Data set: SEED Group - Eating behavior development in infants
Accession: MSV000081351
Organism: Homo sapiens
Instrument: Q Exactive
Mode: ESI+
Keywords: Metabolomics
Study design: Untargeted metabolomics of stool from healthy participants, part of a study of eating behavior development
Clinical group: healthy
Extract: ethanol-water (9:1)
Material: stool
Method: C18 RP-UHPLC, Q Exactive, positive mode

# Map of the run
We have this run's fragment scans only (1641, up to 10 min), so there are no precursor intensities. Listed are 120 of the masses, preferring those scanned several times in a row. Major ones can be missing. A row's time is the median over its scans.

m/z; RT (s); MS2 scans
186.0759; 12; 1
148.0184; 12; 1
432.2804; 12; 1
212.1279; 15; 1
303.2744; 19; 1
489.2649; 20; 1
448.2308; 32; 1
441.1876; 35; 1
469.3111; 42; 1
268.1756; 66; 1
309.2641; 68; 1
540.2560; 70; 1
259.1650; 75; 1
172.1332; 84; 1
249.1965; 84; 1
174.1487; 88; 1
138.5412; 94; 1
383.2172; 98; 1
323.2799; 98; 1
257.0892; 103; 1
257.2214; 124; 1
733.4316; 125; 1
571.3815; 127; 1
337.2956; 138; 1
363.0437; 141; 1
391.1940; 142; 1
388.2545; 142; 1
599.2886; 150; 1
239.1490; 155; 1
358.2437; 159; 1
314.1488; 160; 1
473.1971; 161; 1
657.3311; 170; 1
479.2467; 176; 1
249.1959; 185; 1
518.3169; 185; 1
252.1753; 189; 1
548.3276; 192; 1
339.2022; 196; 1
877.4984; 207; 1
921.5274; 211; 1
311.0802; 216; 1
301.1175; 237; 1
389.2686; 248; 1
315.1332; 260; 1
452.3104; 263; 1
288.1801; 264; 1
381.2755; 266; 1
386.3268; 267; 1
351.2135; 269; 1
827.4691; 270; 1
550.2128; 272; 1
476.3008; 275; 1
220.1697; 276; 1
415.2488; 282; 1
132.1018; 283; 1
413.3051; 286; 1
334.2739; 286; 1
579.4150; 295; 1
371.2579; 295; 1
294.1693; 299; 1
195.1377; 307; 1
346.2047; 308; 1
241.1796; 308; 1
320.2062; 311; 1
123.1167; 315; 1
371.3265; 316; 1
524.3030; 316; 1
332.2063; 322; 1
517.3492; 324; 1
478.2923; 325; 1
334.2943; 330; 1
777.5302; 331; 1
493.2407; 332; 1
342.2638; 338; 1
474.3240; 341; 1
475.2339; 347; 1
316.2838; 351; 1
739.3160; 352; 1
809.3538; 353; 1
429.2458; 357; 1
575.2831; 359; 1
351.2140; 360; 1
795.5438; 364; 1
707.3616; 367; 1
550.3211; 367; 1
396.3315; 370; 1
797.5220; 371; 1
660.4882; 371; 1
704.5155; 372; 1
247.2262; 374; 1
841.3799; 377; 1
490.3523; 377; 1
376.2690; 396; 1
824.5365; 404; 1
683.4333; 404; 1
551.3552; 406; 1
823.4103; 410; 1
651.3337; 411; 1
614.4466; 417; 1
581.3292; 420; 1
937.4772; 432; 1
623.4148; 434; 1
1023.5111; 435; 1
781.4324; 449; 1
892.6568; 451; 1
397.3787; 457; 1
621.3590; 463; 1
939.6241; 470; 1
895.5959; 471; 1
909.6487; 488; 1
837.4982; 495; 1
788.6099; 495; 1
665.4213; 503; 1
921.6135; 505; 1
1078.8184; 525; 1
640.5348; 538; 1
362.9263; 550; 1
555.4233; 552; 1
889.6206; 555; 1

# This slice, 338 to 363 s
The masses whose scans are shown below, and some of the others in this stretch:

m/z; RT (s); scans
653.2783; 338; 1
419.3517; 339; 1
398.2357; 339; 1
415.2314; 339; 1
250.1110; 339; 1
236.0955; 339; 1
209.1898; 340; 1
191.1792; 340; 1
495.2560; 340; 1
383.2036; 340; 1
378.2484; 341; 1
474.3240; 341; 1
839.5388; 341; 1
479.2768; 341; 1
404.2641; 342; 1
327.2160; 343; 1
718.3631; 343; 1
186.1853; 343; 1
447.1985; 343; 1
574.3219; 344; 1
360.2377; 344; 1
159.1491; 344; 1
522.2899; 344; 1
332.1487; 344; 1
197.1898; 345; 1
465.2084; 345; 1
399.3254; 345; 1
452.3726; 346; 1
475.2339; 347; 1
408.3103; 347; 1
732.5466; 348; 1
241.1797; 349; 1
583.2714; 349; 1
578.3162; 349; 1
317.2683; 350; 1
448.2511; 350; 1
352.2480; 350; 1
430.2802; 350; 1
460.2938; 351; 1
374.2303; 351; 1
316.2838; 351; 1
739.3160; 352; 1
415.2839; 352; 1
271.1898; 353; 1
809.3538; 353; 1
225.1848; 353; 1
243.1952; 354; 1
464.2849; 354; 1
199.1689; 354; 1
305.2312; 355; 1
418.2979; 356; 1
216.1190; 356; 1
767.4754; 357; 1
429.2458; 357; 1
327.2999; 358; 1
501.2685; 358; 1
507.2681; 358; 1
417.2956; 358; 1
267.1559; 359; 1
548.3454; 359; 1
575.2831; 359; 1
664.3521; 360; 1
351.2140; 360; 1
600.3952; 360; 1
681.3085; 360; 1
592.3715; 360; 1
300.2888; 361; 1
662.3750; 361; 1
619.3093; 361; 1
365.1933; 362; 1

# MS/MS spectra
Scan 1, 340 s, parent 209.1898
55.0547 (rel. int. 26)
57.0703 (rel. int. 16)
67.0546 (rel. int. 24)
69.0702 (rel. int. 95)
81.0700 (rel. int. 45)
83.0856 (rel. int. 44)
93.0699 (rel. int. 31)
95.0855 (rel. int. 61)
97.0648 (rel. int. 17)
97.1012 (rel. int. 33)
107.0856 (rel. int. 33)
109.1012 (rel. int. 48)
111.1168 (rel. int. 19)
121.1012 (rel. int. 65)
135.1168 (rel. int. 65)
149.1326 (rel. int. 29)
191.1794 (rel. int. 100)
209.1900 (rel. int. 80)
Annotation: Ion formula C14H25O+; adduct and structure open. Class: Fatty Acyls.
Peak formulas, by exact mass:
- 55.0547 = C4H7+
- 57.0703 = C4H9+
- 67.0546 = C5H7+
- 69.0702 = C5H9+
- 81.0700 = C6H9+
- 83.0856 = C6H11+
- 93.0699 = C7H9+
- 95.0855 = C7H11+
- 97.0648 = C6H9O+
- 97.1012 = C7H13+
- 107.0856 = C8H11+
- 109.1012 = C8H13+
- 111.1168 = C8H15+
- 135.1168 = C10H15+
- 149.1326 = C11H17+
- 191.1794 = C14H23+
- 209.1900 = C14H25O+ (precursor)

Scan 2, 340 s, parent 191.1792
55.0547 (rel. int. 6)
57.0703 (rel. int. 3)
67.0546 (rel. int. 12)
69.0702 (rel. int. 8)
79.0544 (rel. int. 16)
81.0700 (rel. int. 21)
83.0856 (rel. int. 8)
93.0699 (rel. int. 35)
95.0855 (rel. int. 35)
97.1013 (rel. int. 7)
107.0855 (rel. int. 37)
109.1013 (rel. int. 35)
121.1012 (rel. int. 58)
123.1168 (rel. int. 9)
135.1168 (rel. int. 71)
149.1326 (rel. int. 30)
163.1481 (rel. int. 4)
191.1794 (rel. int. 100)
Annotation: Ion formula C14H23+; adduct and structure open.
Peak formulas, by exact mass:
- 55.0547 = C4H7+
- 57.0703 = C4H9+
- 67.0546 = C5H7+
- 69.0702 = C5H9+
- 79.0544 = C6H7+
- 81.0700 = C6H9+
- 83.0856 = C6H11+
- 93.0699 = C7H9+
- 95.0855 = C7H11+
- 97.1013 = C7H13+
- 107.0855 = C8H11+
- 109.1013 = C8H13+
- 123.1168 = C9H15+
- 135.1168 = C10H15+
- 149.1326 = C11H17+
- 163.1481 = C12H19+
- 191.1794 = C14H23+ (precursor)

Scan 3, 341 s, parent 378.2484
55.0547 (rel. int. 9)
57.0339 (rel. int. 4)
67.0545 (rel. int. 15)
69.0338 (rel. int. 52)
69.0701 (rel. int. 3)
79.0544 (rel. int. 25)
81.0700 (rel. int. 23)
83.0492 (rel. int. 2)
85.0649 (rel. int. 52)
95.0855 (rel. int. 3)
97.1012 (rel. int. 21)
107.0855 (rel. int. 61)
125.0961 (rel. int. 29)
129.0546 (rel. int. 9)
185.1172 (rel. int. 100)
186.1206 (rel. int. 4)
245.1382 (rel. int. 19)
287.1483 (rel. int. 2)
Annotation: Ion C18H36NO7+, likely [M+NH4]+ of C18H32O7; structure open.
Peak formulas, by exact mass:
- 55.0547 = C4H7+
- 57.0339 = C3H5O+
- 67.0545 = C5H7+
- 69.0338 = C4H5O+
- 79.0544 = C6H7+
- 81.0700 = C6H9+
- 85.0649 = C5H9O+
- 97.1012 = C7H13+
- 107.0855 = C8H11+
- 125.0961 = C8H13O+
- 129.0546 = C6H9O3+
- 185.1172 = C10H17O3+
- 245.1382 = C12H21O5+

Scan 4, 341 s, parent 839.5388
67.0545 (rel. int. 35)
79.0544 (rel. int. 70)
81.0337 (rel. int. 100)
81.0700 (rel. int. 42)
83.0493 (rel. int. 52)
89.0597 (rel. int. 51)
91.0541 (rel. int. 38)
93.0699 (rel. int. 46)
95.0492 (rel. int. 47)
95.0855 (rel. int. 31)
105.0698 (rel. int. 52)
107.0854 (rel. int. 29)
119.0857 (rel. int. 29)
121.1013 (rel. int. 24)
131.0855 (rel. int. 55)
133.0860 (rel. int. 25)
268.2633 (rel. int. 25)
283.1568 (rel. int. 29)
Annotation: Fragments with one fitting formula: 131.0855 C10H11+, 119.0857 C9H11+, 107.0854 C8H11+, 105.0698 C8H9+, 95.0855 C7H11+, 95.0492 C6H7O+, 93.0699 C7H9+, 91.0541 C7H7+, 89.0597 C4H9O2+, 83.0493 C5H7O+, 81.0700 C6H9+, 81.0337 C5H5O+, 79.0544 C6H7+, 67.0545 C5H7+. No confident formula. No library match.

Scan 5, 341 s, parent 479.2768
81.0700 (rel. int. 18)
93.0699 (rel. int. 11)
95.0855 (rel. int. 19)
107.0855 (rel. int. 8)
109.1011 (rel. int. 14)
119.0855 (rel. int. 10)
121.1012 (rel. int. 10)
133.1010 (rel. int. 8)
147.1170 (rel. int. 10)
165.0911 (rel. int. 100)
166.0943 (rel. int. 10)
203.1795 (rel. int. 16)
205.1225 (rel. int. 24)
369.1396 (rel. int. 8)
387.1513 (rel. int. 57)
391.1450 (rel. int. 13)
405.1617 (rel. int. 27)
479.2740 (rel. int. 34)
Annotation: Fragments with one fitting formula: 147.1170 C11H15+, 119.0855 C9H11+, 109.1011 C8H13+, 107.0855 C8H11+, 95.0855 C7H11+, 93.0699 C7H9+, 81.0700 C6H9+. No confident formula. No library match.

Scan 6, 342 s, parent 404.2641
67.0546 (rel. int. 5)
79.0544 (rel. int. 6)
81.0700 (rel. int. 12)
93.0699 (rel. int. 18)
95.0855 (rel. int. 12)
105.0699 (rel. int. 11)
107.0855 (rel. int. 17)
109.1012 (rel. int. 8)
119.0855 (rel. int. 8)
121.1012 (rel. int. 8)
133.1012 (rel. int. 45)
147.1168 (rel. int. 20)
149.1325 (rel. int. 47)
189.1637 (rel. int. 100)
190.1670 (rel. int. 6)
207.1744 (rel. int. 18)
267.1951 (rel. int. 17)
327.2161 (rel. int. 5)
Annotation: Ion C20H38NO7+, likely [M+NH4]+ of C20H34O7; structure open.
Peak formulas, by exact mass:
- 67.0546 = C5H7+
- 79.0544 = C6H7+
- 81.0700 = C6H9+
- 93.0699 = C7H9+
- 95.0855 = C7H11+
- 105.0699 = C8H9+
- 107.0855 = C8H11+
- 109.1012 = C8H13+
- 119.0855 = C9H11+
- 147.1168 = C11H15+
- 149.1325 = C11H17+
- 189.1637 = C14H21+
- 207.1744 = C14H23O+
- 267.1951 = C16H27O3+
- 327.2161 = C18H31O5+

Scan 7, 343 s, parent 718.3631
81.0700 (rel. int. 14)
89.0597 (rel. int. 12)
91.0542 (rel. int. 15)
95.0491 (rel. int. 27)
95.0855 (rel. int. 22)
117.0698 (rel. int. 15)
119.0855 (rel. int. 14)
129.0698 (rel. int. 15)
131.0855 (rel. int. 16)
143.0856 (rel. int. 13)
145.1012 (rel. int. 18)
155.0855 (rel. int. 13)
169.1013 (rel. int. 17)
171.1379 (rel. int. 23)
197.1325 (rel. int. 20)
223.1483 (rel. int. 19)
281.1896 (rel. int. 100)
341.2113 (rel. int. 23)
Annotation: Ion C34H56NO15+, likely [M+NH4]+ of C34H52O15; structure open.
Peak formulas, by exact mass:
- 81.0700 = C6H9+
- 89.0597 = C4H9O2+
- 91.0542 = C7H7+
- 95.0491 = C6H7O+
- 95.0855 = C7H11+
- 117.0698 = C9H9+
- 119.0855 = C9H11+
- 129.0698 = C10H9+
- 131.0855 = C10H11+
- 143.0856 = C11H11+
- 145.1012 = C11H13+
- 155.0855 = C12H11+
- 169.1013 = C13H13+
- 171.1379 = C10H19O2+
- 197.1325 = C15H17+
- 223.1483 = C17H19+
- 281.1896 = C20H25O+
- 341.2113 = C22H29O3+

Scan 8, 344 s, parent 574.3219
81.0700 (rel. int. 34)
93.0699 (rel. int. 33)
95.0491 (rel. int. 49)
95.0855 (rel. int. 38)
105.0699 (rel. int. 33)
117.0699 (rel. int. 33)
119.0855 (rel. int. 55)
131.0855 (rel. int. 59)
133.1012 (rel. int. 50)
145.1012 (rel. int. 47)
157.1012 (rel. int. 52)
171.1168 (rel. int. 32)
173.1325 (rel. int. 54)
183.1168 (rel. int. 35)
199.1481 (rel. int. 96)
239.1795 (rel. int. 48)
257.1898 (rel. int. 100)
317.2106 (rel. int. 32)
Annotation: Ion C28H48NO11+, likely [M+NH4]+ of C28H44O11; structure open.
Peak formulas, by exact mass:
- 81.0700 = C6H9+
- 93.0699 = C7H9+
- 95.0491 = C6H7O+
- 95.0855 = C7H11+
- 105.0699 = C8H9+
- 117.0699 = C9H9+
- 119.0855 = C9H11+
- 131.0855 = C10H11+
- 145.1012 = C11H13+
- 157.1012 = C12H13+
- 171.1168 = C13H15+
- 173.1325 = C13H17+
- 183.1168 = C14H15+
- 199.1481 = C15H19+
- 239.1795 = C18H23+
- 257.1898 = C18H25O+
- 317.2106 = C20H29O3+

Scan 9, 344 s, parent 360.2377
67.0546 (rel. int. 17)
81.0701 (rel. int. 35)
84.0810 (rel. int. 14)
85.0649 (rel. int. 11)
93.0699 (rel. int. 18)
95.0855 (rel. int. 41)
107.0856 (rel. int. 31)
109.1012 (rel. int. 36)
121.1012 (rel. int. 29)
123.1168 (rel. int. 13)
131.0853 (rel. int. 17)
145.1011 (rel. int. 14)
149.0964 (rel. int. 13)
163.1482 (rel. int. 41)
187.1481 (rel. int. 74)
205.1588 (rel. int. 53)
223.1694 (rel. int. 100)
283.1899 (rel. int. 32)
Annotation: Ion C18H34NO6+, likely [M+NH4]+ of C18H30O6; structure open.
Peak formulas, by exact mass:
- 67.0546 = C5H7+
- 81.0701 = C6H9+
- 85.0649 = C5H9O+
- 93.0699 = C7H9+
- 95.0855 = C7H11+
- 107.0856 = C8H11+
- 109.1012 = C8H13+
- 123.1168 = C9H15+
- 131.0853 = C10H11+
- 145.1011 = C11H13+
- 149.0964 = C10H13O+
- 163.1482 = C12H19+
- 187.1481 = C14H19+
- 223.1694 = C14H23O2+
- 283.1899 = C16H27O4+

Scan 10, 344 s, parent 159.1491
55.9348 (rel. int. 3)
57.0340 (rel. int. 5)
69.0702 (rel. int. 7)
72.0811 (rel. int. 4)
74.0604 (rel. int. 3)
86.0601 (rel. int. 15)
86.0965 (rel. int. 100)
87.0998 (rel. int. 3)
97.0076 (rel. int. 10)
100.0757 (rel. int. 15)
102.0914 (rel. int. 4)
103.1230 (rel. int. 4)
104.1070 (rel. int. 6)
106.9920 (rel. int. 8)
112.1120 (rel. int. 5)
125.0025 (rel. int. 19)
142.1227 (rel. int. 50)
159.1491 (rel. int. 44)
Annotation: [M+H]+ of C8H18N2O. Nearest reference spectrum C3:0 Cadaverine, C(CCCN)CNC(=O)CC; the fit is partial, so an isomer is as likely.
Peak formulas, by exact mass:
- 57.0340 = C3H5O+
- 69.0702 = C5H9+
- 72.0811 = C4H10N+
- 74.0604 = C3H8NO+
- 86.0601 = C4H8NO+
- 86.0965 = C5H12N+
- 100.0757 = C5H10NO+
- 102.0914 = C5H12NO+
- 103.1230 = C5H15N2+
- 104.1070 = C5H14NO+
- 112.1120 = C7H14N+
- 142.1227 = C8H16NO+
- 159.1491 = C8H19N2O+ (precursor)

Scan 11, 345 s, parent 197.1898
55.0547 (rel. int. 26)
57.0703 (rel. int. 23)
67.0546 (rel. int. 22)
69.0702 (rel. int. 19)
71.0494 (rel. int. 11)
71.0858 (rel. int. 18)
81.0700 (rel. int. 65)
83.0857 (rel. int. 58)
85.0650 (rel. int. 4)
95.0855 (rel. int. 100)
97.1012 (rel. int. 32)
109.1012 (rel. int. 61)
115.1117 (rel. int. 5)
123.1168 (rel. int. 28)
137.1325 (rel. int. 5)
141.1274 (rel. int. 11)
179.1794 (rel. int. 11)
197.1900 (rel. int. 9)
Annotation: Ion formula C13H25O+; adduct and structure open.
Peak formulas, by exact mass:
- 55.0547 = C4H7+
- 57.0703 = C4H9+
- 67.0546 = C5H7+
- 69.0702 = C5H9+
- 71.0494 = C4H7O+
- 71.0858 = C5H11+
- 81.0700 = C6H9+
- 83.0857 = C6H11+
- 95.0855 = C7H11+
- 97.1012 = C7H13+
- 109.1012 = C8H13+
- 115.1117 = C7H15O+
- 123.1168 = C9H15+
- 137.1325 = C10H17+
- 141.1274 = C9H17O+
- 179.1794 = C13H23+
- 197.1900 = C13H25O+ (precursor)

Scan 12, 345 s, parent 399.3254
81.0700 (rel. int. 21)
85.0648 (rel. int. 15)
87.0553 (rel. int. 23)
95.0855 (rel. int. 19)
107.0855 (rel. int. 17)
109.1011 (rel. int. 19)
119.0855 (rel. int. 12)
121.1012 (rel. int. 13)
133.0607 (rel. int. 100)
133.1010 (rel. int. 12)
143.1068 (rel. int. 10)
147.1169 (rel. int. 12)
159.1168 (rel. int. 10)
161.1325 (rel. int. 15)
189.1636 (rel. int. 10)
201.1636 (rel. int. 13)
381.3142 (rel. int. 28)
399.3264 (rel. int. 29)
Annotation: Ion formula C27H43O2+; adduct and structure open. Class: Steroids and steroid derivatives. A better scan would help confirm this.
Peak formulas, by exact mass:
- 81.0700 = C6H9+
- 85.0648 = C5H9O+
- 95.0855 = C7H11+
- 107.0855 = C8H11+
- 109.1011 = C8H13+
- 119.0855 = C9H11+
- 143.1068 = C8H15O2+
- 147.1169 = C11H15+
- 159.1168 = C12H15+
- 161.1325 = C12H17+
- 189.1636 = C14H21+
- 201.1636 = C15H21+
- 381.3142 = C27H41O+
- 399.3264 = C27H43O2+ (precursor)

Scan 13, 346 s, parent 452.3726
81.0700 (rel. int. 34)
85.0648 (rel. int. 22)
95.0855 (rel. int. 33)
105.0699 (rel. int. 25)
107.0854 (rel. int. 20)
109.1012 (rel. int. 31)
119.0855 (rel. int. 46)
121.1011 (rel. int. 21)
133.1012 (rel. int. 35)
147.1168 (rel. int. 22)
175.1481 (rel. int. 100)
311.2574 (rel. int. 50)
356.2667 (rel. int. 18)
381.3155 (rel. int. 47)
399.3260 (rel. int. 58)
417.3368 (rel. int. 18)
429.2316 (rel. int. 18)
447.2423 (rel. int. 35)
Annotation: Ion C27H50NO4+, likely [M+NH4]+ of C27H46O4; structure open. Class: Steroids and steroid derivatives.
Candidates for C27H46O4 [M+NH4]+, with the chance of each:
- Bile acid, CCC1C(O)C2C3CCC(C(C)CC(C)C(=O)O)C3(C)CCC2C2(C)CCC(O)CC12, p=0.08
- 3beta,7beta-Dihydroxy-5beta-cholestan-26-oic acid, CC(CCCC(C)C1CCC2C3C(O)CC4CC(O)CCC4(C)C3CCC12C)C(=O)O, p=0.08
- CC(CCC(O)C(C)(C)O)C1CCC2C3C(O)CC4CC(=O)CCC4(C)C3CCC12C, p=0.05
- not listed, p=0.79
Peak formulas, by exact mass:
- 81.0700 = C6H9+
- 85.0648 = C5H9O+
- 95.0855 = C7H11+
- 105.0699 = C8H9+
- 107.0854 = C8H11+
- 109.1012 = C8H13+
- 119.0855 = C9H11+
- 147.1168 = C11H15+
- 175.1481 = C13H19+
- 311.2574 = C19H35O3+
- 381.3155 = C27H41O+
- 399.3260 = C27H43O2+
- 417.3368 = C27H45O3+

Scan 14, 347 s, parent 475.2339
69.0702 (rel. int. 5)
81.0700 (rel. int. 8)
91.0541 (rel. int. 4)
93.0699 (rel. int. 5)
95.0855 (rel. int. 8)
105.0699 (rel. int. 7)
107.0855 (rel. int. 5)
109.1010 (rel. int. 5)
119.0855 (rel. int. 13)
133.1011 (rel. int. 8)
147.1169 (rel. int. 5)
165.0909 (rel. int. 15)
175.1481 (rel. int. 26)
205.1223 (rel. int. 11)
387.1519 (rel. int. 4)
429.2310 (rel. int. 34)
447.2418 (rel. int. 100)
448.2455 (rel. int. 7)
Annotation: Fragments with one fitting formula: 147.1169 C11H15+, 119.0855 C9H11+, 109.1010 C8H13+, 105.0699 C8H9+, 95.0855 C7H11+, 81.0700 C6H9+. No confident formula. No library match.

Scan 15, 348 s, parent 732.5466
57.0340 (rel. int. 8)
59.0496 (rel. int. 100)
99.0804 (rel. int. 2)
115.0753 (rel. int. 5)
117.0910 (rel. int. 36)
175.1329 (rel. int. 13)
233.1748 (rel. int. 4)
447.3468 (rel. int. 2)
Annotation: Best structure, with high confidence: PPG (12), CC(O)COC(C)COC(C)COC(C)COC(C)COC(C)COC(C)COC(C)COC(C)COC(C)COC(C)COC(C)CO (C36H74O13, [M+NH4]+). Class: Organooxygen compounds.
Candidates for C36H74O13 [M+NH4]+, with the chance of each:
- PPG (12), CC(O)COC(C)COC(C)COC(C)COC(C)COC(C)COC(C)COC(C)COC(C)COC(C)COC(C)COC(C)CO, p=0.95
- not listed, p=0.05
Peak formulas, by exact mass:
- 57.0340 = C3H5O+
- 59.0496 = C3H7O+
- 115.0753 = C6H11O2+
- 117.0910 = C6H13O2+
- 175.1329 = C9H19O3+

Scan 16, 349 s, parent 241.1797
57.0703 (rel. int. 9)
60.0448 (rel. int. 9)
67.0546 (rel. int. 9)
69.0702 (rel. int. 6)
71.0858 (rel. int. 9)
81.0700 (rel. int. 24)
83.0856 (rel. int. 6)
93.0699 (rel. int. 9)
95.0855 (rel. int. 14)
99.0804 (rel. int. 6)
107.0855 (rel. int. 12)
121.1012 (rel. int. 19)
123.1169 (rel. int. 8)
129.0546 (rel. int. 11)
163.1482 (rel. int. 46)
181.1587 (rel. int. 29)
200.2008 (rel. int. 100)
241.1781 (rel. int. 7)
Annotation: Ion formula C14H25O3+; adduct and structure open. Possibly formed in the source.
Peak formulas, by exact mass:
- 57.0703 = C4H9+
- 67.0546 = C5H7+
- 69.0702 = C5H9+
- 71.0858 = C5H11+
- 81.0700 = C6H9+
- 83.0856 = C6H11+
- 93.0699 = C7H9+
- 95.0855 = C7H11+
- 99.0804 = C6H11O+
- 107.0855 = C8H11+
- 123.1169 = C9H15+
- 129.0546 = C6H9O3+
- 163.1482 = C12H19+
- 181.1587 = C12H21O+
- 241.1781 = C14H25O3+ (precursor)

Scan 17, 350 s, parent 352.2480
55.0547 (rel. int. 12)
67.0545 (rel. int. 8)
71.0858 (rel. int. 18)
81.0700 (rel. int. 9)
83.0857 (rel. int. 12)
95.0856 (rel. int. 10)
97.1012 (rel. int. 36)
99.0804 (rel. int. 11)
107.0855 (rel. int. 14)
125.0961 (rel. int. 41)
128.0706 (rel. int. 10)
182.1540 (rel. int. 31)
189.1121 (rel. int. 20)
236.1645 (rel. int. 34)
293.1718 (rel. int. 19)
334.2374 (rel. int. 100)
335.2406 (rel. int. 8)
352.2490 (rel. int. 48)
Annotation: Ion formula C20H34NO4+; adduct and structure open. Class: Fatty Acyls.
Peak formulas, by exact mass:
- 55.0547 = C4H7+
- 67.0545 = C5H7+
- 71.0858 = C5H11+
- 81.0700 = C6H9+
- 83.0857 = C6H11+
- 95.0856 = C7H11+
- 97.1012 = C7H13+
- 99.0804 = C6H11O+
- 107.0855 = C8H11+
- 125.0961 = C8H13O+
- 128.0706 = C6H10NO2+
- 182.1540 = C11H20NO+
- 189.1121 = C9H17O4+
- 236.1645 = C14H22NO2+
- 334.2374 = C20H32NO3+
- 352.2490 = C20H34NO4+ (precursor)

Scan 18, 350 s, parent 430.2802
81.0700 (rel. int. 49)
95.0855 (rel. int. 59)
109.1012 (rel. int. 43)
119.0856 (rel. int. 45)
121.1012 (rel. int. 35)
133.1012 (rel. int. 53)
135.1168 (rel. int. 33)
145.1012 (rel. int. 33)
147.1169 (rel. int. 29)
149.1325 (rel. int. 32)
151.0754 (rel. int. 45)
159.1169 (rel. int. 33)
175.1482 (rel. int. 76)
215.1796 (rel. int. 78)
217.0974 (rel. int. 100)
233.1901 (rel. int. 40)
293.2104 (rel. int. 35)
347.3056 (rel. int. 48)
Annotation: Ion formula C22H40NO7+; adduct and structure open.
Peak formulas, by exact mass:
- 81.0700 = C6H9+
- 95.0855 = C7H11+
- 109.1012 = C8H13+
- 119.0856 = C9H11+
- 135.1168 = C10H15+
- 145.1012 = C11H13+
- 147.1169 = C11H15+
- 149.1325 = C11H17+
- 151.0754 = C9H11O2+
- 159.1169 = C12H15+
- 175.1482 = C13H19+
- 215.1796 = C16H23+
- 233.1901 = C16H25O+
- 293.2104 = C18H29O3+

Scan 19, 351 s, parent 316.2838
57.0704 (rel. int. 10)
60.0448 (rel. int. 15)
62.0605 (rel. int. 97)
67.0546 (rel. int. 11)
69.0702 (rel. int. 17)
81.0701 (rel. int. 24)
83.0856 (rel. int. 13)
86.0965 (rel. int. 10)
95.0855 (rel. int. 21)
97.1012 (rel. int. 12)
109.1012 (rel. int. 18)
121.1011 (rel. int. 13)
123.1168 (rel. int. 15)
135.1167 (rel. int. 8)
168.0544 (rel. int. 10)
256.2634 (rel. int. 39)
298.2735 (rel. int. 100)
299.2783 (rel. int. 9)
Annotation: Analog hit: 3-hydroxyhexadecanoyl glycine | CCCCCCCCCCCCCC(O)CC(=O)NCC(=O)O | [M+H]+ | delta -13.9793 | +H2 -O. (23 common, 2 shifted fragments) That gives C18H37NO3 ([M+H]+). The formula is firmer than the structure.
Peak formulas, by exact mass:
- 57.0704 = C4H9+
- 62.0605 = C2H8NO+
- 67.0546 = C5H7+
- 69.0702 = C5H9+
- 81.0701 = C6H9+
- 83.0856 = C6H11+
- 95.0855 = C7H11+
- 97.1012 = C7H13+
- 109.1012 = C8H13+
- 123.1168 = C9H15+
- 135.1167 = C10H15+
- 298.2735 = C18H36NO2+

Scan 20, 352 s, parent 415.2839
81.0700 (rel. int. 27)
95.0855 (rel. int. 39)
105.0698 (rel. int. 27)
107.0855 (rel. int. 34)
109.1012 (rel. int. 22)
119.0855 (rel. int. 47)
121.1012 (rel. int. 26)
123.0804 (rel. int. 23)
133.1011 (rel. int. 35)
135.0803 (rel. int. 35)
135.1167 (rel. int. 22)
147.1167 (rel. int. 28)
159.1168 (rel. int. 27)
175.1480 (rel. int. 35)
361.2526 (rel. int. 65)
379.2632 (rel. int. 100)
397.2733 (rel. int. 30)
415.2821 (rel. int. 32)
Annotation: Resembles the [M+H]+ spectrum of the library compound (CC(CCC(=O)O)C1CCC2C3CC(=O)C4CC(=O)CCC4(C)C3CCC12C, m/z 389.2686); the precursor differs by +C2H2. (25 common, 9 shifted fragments) Ion C26H39O4+, neutral C26H38O4. The scaffold is a hypothesis.
Peak formulas, by exact mass:
- 95.0855 = C7H11+
- 105.0698 = C8H9+
- 107.0855 = C8H11+
- 119.0855 = C9H11+
- 123.0804 = C8H11O+
- 135.1167 = C10H15+
- 147.1167 = C11H15+
- 159.1168 = C12H15+
- 175.1480 = C13H19+
- 361.2526 = C26H33O+
- 379.2632 = C26H35O2+
- 397.2733 = C26H37O3+
- 415.2821 = C26H39O4+ (precursor)

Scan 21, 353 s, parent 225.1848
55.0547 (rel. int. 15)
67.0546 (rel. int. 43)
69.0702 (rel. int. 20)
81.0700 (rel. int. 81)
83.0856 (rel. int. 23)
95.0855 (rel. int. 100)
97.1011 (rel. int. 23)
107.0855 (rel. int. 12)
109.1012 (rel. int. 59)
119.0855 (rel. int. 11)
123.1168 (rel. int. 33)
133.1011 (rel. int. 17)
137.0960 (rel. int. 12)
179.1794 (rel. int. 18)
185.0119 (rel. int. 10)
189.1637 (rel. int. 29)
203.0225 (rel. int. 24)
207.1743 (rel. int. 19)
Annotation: Ion formula C14H25O2+; adduct and structure open.
Peak formulas, by exact mass:
- 55.0547 = C4H7+
- 67.0546 = C5H7+
- 69.0702 = C5H9+
- 81.0700 = C6H9+
- 83.0856 = C6H11+
- 95.0855 = C7H11+
- 97.1011 = C7H13+
- 107.0855 = C8H11+
- 109.1012 = C8H13+
- 119.0855 = C9H11+
- 123.1168 = C9H15+
- 137.0960 = C9H13O+
- 179.1794 = C13H23+
- 189.1637 = C14H21+
- 207.1743 = C14H23O+

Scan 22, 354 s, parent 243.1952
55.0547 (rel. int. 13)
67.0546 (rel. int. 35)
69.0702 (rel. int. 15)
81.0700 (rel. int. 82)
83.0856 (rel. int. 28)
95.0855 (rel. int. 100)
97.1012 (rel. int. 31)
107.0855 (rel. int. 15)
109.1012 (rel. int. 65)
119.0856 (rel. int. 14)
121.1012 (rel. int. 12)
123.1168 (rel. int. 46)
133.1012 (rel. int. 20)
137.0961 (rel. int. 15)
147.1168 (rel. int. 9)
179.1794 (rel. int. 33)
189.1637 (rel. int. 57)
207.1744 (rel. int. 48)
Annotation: Ion C14H27O3+, likely [M+H]+ of C14H26O3; structure open. Class: Fatty Acyls.
Candidates for C14H26O3 [M+H]+, with the chance of each:
- 13-keto myristic acid, CC(=O)CCCCCCCCCCCC(=O)O, p=0.12
- not listed, p=0.88
Peak formulas, by exact mass:
- 55.0547 = C4H7+
- 67.0546 = C5H7+
- 69.0702 = C5H9+
- 81.0700 = C6H9+
- 83.0856 = C6H11+
- 95.0855 = C7H11+
- 97.1012 = C7H13+
- 107.0855 = C8H11+
- 109.1012 = C8H13+
- 119.0856 = C9H11+
- 123.1168 = C9H15+
- 147.1168 = C11H15+
- 179.1794 = C13H23+
- 189.1637 = C14H21+
- 207.1744 = C14H23O+

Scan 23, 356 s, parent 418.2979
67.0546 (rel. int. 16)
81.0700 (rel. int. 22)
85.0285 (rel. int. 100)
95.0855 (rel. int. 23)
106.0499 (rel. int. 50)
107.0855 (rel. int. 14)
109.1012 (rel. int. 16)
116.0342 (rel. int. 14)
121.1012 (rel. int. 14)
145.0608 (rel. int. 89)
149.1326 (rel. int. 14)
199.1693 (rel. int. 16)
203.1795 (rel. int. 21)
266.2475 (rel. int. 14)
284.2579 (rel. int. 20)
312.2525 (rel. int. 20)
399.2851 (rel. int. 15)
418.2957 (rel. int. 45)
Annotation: Ion formula probably C21H41N2O6+. The selected precursor is its M+1 isotope peak.

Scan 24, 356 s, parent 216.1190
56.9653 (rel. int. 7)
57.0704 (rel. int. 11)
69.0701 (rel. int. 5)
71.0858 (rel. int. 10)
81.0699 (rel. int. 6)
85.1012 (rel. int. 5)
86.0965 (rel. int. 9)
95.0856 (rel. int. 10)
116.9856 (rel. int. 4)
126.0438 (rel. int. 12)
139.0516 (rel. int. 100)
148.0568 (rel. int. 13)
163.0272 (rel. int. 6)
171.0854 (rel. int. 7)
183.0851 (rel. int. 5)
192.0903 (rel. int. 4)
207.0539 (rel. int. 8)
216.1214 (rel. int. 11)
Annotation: Mass differences fit C5H8 to 148.0568. Fragments with one fitting formula: 86.0965 C5H12N+, 71.0858 C5H11+. No confident formula. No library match.

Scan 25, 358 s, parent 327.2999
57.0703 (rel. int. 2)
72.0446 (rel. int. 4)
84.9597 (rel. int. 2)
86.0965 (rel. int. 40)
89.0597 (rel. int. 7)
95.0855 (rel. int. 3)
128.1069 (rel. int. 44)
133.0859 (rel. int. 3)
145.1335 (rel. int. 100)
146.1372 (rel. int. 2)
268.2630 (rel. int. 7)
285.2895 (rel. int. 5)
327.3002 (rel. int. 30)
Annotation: Ion C19H39N2O2+, likely [M+H]+ of C19H38N2O2; structure open. Class: Carboximidic acids and derivatives.
Candidates for C19H38N2O2 [M+H]+, with the chance of each:
- CCCCCCCCCCCC(=O)NCCCCCNC(C)=O (in silico), p=0.20
- not listed, p=0.80
Peak formulas, by exact mass:
- 86.0965 = C5H12N+
- 128.1069 = C7H14NO+
- 145.1335 = C7H17N2O+
- 268.2630 = C17H34NO+
- 285.2895 = C17H37N2O+
- 327.3002 = C19H39N2O2+ (precursor)

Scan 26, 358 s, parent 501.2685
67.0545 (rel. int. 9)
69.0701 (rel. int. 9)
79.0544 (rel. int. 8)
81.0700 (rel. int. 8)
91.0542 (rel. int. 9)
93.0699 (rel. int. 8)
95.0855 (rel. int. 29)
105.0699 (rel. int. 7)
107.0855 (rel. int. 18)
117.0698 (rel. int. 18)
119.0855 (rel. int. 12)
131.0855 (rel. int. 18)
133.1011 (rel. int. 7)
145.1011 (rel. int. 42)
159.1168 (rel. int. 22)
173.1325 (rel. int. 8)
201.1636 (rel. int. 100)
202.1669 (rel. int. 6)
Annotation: Ion C25H41O10+, likely [M+H]+ of C25H40O10; structure open.
Peak formulas, by exact mass:
- 67.0545 = C5H7+
- 69.0701 = C5H9+
- 79.0544 = C6H7+
- 81.0700 = C6H9+
- 91.0542 = C7H7+
- 93.0699 = C7H9+
- 95.0855 = C7H11+
- 105.0699 = C8H9+
- 107.0855 = C8H11+
- 117.0698 = C9H9+
- 119.0855 = C9H11+
- 131.0855 = C10H11+
- 145.1011 = C11H13+
- 159.1168 = C12H15+
- 173.1325 = C13H17+
- 201.1636 = C15H21+

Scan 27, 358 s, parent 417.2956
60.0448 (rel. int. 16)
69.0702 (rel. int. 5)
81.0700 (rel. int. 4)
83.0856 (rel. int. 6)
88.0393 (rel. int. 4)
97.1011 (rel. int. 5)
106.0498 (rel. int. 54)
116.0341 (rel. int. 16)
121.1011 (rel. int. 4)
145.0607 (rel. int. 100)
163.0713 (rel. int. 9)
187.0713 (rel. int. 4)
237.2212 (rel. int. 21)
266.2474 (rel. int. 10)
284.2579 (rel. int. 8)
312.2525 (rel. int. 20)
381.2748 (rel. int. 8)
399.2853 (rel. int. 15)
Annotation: Level 3: related to the [M+H]+ ion of 3-hydroxyhexadecanoyl serine, CCCCCCCCCCCCCC(O)CC(=O)NC(CO)C(=O)O, with +C2H3NO (+57.0215 Da). 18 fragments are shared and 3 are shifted. So [M+H]+ of C21H40N2O6. The formula is firmer than the structure.
Peak formulas, by exact mass:
- 60.0448 = C2H6NO+
- 69.0702 = C5H9+
- 81.0700 = C6H9+
- 83.0856 = C6H11+
- 88.0393 = C3H6NO2+
- 97.1011 = C7H13+
- 106.0498 = C3H8NO3+
- 145.0607 = C5H9N2O3+
- 163.0713 = C5H11N2O4+
- 187.0713 = C7H11N2O4+
- 237.2212 = C16H29O+
- 381.2748 = C21H37N2O4+
- 399.2853 = C21H39N2O5+

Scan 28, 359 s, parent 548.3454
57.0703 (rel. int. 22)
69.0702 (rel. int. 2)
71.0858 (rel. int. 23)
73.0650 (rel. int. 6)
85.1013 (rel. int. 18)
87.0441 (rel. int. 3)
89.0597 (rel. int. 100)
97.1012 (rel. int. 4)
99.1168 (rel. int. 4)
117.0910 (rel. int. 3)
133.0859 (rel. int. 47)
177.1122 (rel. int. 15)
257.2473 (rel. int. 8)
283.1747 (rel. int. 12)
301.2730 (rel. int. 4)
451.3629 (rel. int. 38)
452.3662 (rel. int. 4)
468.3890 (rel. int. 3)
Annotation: Tentatively CCCCCCCCCCCCOCCOCCOCCOCCOCCOCCOS(=O)(=O)O or a related isomer (C24H50O10S, [M+NH4]+). Class: Organic sulfuric acids and derivatives.
Peak formulas, by exact mass:
- 57.0703 = C4H9+
- 71.0858 = C5H11+
- 73.0650 = C4H9O+
- 85.1013 = C6H13+
- 89.0597 = C4H9O2+
- 177.1122 = C8H17O4+
- 257.2473 = C16H33O2+
- 283.1747 = C12H27O7+
- 451.3629 = C24H51O7+

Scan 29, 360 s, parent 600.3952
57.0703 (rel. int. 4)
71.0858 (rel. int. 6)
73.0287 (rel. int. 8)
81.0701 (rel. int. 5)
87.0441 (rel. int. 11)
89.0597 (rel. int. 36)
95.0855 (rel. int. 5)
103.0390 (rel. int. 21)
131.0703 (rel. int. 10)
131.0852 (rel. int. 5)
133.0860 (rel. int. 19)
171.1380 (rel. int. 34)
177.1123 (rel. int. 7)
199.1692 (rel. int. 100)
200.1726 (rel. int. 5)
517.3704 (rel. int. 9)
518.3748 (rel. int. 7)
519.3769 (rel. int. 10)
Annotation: Ion C28H58NO12+, likely [M+NH4]+ of C28H54O12; structure open.
Candidates for C28H54O12 [M+NH4]+, with the chance of each:
- CCCCCCCCCC(=O)OCCOCCOCCOCCOCCOCCOCCOCCOCC(=O)O, p=0.26
- CCCCCCCCCC(=O)OCCOC(=O)COCCOCCOCCOCCOCCOCCOCCO (in silico), p=0.05
- not listed, p=0.69
Peak formulas, by exact mass:
- 57.0703 = C4H9+
- 71.0858 = C5H11+
- 73.0287 = C3H5O2+
- 81.0701 = C6H9+
- 87.0441 = C4H7O2+
- 89.0597 = C4H9O2+
- 95.0855 = C7H11+
- 103.0390 = C4H7O3+
- 131.0703 = C6H11O3+
- 131.0852 = C10H11+
- 171.1380 = C10H19O2+
- 177.1123 = C8H17O4+
- 199.1692 = C12H23O2+

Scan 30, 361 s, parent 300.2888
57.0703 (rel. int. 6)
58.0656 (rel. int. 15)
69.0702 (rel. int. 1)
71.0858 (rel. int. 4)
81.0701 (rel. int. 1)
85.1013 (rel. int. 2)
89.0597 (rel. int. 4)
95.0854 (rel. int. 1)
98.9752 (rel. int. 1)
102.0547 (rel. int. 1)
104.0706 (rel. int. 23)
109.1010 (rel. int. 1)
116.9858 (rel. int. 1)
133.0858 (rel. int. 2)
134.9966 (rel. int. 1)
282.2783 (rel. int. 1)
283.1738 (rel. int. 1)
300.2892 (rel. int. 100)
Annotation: Ion formula C18H38NO2+; adduct and structure open.
Candidates, with the chance of each:
- laurcetium, CCCCCCCCCCCC[N+](C)(C)CC(=O)OCC as [M]+, p=0.06
- carboxymethyl-dimethyl-tetradecylazanium, CCCCCCCCCCCCCC[N+](C)(C)CC(=O)O as [M+H]+, p=0.04
- not listed, p=0.90
Peak formulas, by exact mass:
- 57.0703 = C4H9+
- 58.0656 = C3H8N+
- 71.0858 = C5H11+
- 85.1013 = C6H13+
- 104.0706 = C4H10NO2+
- 300.2892 = C18H38NO2+ (precursor)

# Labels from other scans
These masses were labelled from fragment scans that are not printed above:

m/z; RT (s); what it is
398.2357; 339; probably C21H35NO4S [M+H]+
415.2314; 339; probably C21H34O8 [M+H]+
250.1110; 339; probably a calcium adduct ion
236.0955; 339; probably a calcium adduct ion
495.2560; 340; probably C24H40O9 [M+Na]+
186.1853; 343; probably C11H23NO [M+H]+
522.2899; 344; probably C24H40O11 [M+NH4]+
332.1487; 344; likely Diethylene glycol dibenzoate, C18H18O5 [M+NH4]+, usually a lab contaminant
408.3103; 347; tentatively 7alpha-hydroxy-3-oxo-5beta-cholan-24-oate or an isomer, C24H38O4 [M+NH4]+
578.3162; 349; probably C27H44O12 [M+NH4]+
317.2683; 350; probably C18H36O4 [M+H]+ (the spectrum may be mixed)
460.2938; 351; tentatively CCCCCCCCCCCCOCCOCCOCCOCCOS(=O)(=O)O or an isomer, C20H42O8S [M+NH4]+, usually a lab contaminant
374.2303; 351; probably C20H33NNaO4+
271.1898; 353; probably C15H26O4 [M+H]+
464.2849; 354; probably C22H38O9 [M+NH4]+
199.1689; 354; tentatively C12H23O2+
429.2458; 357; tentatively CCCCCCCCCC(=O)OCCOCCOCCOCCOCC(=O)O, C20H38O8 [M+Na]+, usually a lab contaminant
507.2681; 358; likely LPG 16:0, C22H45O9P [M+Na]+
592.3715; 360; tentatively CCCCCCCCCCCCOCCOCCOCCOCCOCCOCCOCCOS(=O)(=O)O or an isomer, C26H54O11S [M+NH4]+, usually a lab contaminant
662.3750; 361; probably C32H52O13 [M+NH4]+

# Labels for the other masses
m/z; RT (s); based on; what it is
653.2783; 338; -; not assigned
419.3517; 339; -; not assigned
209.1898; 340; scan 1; C14H25O+
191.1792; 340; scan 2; C14H23+
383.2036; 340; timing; probably [M+Na]+ of the molecule that gives 378.2484 (C18H32O7)
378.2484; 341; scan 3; probably C18H32O7 [M+NH4]+
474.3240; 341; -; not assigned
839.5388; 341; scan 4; not assigned
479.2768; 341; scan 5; not assigned
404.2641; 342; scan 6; probably C20H34O7 [M+NH4]+
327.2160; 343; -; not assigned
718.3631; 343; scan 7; probably C34H52O15 [M+NH4]+
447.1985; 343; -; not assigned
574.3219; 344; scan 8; probably C28H44O11 [M+NH4]+
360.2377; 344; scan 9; probably C18H30O6 [M+NH4]+
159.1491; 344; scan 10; tentatively C3:0 Cadaverine or an isomer, C8H18N2O [M+H]+
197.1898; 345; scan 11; C13H25O+
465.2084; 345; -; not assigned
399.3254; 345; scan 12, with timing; probably [M+H-2H2O]+ of the molecule that gives 452.3726 (C27H46O4)
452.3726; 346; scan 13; probably C27H46O4 [M+NH4]+
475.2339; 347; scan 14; not assigned
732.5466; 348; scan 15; PPG (12), C36H74O13 [M+NH4]+, usually a lab contaminant
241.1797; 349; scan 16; C14H25O3+
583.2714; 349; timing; probably [M+Na]+ of the molecule that gives 578.3162 (C27H44O12)
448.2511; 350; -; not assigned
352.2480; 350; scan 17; C20H34NO4+
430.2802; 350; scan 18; C22H40NO7+
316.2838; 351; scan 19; probably C18H37NO3 [M+H]+
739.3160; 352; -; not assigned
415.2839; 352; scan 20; probably C26H38O4 [M+H]+
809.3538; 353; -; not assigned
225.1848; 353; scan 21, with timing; probably [M+H-H2O]+ of the molecule that gives 243.1952 (C14H26O3)
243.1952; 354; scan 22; probably C14H26O3 [M+H]+
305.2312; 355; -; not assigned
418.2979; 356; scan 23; perhaps an isotope peak of C21H41N2O6+
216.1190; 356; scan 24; not assigned
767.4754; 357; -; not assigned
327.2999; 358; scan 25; probably C19H38N2O2 [M+H]+
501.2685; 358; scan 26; probably C25H40O10 [M+H]+
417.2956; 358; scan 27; probably C21H40N2O6 [M+H]+
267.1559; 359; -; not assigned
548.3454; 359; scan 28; tentatively CCCCCCCCCCCCOCCOCCOCCOCCOCCOCCOS(=O)(=O)O or an isomer, C24H50O10S [M+NH4]+, usually a lab contaminant
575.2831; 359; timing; probably [M+2Na-H]+ of the molecule that gives 548.3454 (tentatively CCCCCCCCCCCCOCCOCCOCCOCCOCCOCCOS(=O)(=O)O or an isomer), usually a lab contaminant
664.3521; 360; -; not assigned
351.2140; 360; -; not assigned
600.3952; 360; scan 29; probably C28H54O12 [M+NH4]+
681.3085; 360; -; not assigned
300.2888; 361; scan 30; C18H38NO2+
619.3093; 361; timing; probably [M+2Na-H]+ of the molecule that gives 592.3715 (tentatively CCCCCCCCCCCCOCCOCCOCCOCCOCCOCCOCCOS(=O)(=O)O or an isomer), usually a lab contaminant
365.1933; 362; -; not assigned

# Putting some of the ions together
- At 341 s, 2 masses probably come from one molecule, C18H32O7: 378.2484 [M+NH4]+ and 383.2036 [M+Na]+.
- At 346 s, 2 masses probably come from one molecule, C27H46O4: 452.3726 [M+NH4]+ and 399.3254 [M+H-2H2O]+.
- At 349 s, 2 masses probably come from one molecule, C27H44O12: 578.3162 [M+NH4]+ and 583.2714 [M+Na]+.
- At 354 s, 2 masses probably come from one molecule, C14H26O3: 243.1952 [M+H]+ and 225.1848 [M+H-H2O]+.
- At 359 s, 2 masses probably come from one molecule, tentatively CCCCCCCCCCCCOCCOCCOCCOCCOCCOCCOS(=O)(=O)O or an isomer (C24H50O10S), usually a lab contaminant: 548.3454 [M+NH4]+ and 575.2831 [M+2Na-H]+.
- At 360 s, 2 masses probably come from one molecule, tentatively CCCCCCCCCCCCOCCOCCOCCOCCOCCOCCOCCOS(=O)(=O)O or an isomer (C26H54O11S), usually a lab contaminant: 592.3715 [M+NH4]+ and 619.3093 [M+2Na-H]+.